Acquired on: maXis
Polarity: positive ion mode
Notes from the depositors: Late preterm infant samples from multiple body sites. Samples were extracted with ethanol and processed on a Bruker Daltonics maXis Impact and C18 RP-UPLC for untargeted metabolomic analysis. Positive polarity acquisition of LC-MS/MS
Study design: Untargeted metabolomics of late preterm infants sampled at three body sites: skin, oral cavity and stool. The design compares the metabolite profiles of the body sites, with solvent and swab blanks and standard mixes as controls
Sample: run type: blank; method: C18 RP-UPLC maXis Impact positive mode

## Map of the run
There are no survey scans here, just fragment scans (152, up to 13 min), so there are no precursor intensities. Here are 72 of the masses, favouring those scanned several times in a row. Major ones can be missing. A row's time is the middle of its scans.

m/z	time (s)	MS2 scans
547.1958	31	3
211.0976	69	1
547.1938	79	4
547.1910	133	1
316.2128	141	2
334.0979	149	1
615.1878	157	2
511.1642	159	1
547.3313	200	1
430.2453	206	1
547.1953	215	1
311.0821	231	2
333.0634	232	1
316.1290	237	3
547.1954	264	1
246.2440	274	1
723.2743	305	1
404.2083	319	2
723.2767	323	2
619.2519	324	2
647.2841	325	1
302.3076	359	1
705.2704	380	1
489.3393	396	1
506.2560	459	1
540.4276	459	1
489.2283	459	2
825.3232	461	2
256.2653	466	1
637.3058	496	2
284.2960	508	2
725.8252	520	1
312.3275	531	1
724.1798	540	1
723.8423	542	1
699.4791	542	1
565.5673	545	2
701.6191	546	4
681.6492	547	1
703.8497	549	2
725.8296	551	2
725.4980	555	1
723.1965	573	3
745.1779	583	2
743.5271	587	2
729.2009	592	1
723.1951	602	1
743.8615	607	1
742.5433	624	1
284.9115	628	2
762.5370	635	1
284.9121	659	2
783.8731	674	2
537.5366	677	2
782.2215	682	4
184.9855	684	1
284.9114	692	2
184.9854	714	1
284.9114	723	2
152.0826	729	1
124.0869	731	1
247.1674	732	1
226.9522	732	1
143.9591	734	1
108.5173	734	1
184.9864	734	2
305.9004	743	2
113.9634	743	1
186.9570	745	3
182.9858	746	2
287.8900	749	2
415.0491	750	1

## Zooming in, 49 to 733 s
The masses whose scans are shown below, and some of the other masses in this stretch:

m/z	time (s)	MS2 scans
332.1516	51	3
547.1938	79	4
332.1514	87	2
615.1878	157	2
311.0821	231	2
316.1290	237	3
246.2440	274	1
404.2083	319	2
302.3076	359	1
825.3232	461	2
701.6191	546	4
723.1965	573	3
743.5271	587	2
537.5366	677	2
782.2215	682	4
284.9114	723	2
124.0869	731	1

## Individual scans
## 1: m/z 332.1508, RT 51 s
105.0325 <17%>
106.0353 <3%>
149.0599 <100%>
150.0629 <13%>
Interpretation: Best structure, with high confidence: Diethylene glycol dibenzoate, O=C(OCCOCCOC(=O)c1ccccc1)c1ccccc1 (C18H18O5, [M+NH4]+). (p = 0.97). Class: Benzene and substituted derivatives.
Possible structures for C18H18O5 [M+NH4]+ (probability): Diethylene glycol dibenzoate, O=C(OCCOCCOC(=O)c1ccccc1)c1ccccc1 0.97; something else 0.03
Peak formulas, by exact mass: 105.0325: C7H5O+ benzoyl; 149.0599: C9H9O2+

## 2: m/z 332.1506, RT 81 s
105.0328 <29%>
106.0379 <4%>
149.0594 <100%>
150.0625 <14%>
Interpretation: Best structure, with high confidence: Diethylene glycol dibenzoate, O=C(OCCOCCOC(=O)c1ccccc1)c1ccccc1 (C18H18O5, [M+NH4]+). (p = 0.97).
Possible structures for C18H18O5 [M+NH4]+ (probability): Diethylene glycol dibenzoate, O=C(OCCOCCOC(=O)c1ccccc1)c1ccccc1 0.97; something else 0.03
Peak formulas, by exact mass: 105.0328: C7H5O+ benzoyl; 149.0594: C9H9O2+

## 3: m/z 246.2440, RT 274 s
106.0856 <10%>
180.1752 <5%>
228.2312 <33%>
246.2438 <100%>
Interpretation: Composition C14H32NO2+; not identified further. (p = 1.00). Class: Fatty Acyls.
Peak formulas, by exact mass: 180.1752: C12H22N+; 228.2312: C14H30NO+; 246.2438: C14H32NO2+ (precursor)

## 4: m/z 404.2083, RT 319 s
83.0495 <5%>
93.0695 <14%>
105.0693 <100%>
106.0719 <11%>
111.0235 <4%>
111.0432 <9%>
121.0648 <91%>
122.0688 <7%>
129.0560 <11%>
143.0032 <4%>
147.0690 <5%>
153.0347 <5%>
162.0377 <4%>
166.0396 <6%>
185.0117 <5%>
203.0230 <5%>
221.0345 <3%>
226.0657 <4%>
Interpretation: C22H30NO6+; most likely C22H26O6 as [M+NH4]+. No structure assigned. (p = 0.93).
Possible structures for C22H26O6 [M+NH4]+ (probability): Cc1ccc(C2OC3COC(c4ccc(C)cc4)OC3C(C(O)CO)O2)cc1 0.47; Cc1ccc(C2OCC(C(O)C(O)C3COC(c4ccc(C)cc4)O3)O2)cc1 0.09; Cc1ccccc1C1OC2COC(c3ccccc3C)OC2C(C(O)CO)O1 0.04; Cc1ccc(C2OCC(C3OC(c4ccc(C)cc4)OC3C(O)CO)O2)cc1 0.03; something else 0.37
Peak formulas, by exact mass: 83.0495: C5H7O+; 93.0695: C7H9+; 105.0693: C8H9+; 111.0432: C6H7O2+; 121.0648: C8H9O+; 129.0560: C6H9O3+

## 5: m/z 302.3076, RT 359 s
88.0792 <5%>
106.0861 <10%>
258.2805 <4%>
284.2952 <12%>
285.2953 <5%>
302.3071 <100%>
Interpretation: Composition C18H40NO2+; not identified further. (p = 1.00).
Peak formulas, by exact mass: 258.2805: C16H36NO+; 284.2952: C18H38NO+; 302.3071: C18H40NO2+ (precursor)

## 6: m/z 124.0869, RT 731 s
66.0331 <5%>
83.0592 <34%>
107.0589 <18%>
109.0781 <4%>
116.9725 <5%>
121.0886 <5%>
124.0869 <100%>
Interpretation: Composition C6H10N3+; not identified further. (p = 1.00). Class: Diazines.
Peak formulas, by exact mass: 66.0331: C4H4N+; 83.0592: C4H7N2+; 107.0589: C6H7N2+; 124.0869: C6H10N3+ (precursor)

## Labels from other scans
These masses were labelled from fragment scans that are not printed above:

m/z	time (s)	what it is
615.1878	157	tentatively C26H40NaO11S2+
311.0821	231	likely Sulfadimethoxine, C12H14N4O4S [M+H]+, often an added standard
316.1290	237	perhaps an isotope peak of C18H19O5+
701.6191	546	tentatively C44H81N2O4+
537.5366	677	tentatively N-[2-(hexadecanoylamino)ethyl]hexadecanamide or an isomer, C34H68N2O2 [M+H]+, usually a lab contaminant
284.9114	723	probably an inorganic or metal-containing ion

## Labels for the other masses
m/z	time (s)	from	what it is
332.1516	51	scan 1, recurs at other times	Diethylene glycol dibenzoate, C18H18O5 [M+NH4]+, usually a lab contaminant (perhaps background, or a peak's tail)
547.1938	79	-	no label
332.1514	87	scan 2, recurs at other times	Diethylene glycol dibenzoate, C18H18O5 [M+NH4]+, usually a lab contaminant (perhaps background, or a peak's tail)
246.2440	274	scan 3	C14H32NO2+
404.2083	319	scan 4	probably C22H26O6 [M+NH4]+
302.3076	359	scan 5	C18H40NO2+
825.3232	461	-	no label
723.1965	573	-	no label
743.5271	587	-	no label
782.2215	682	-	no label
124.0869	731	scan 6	C6H10N3+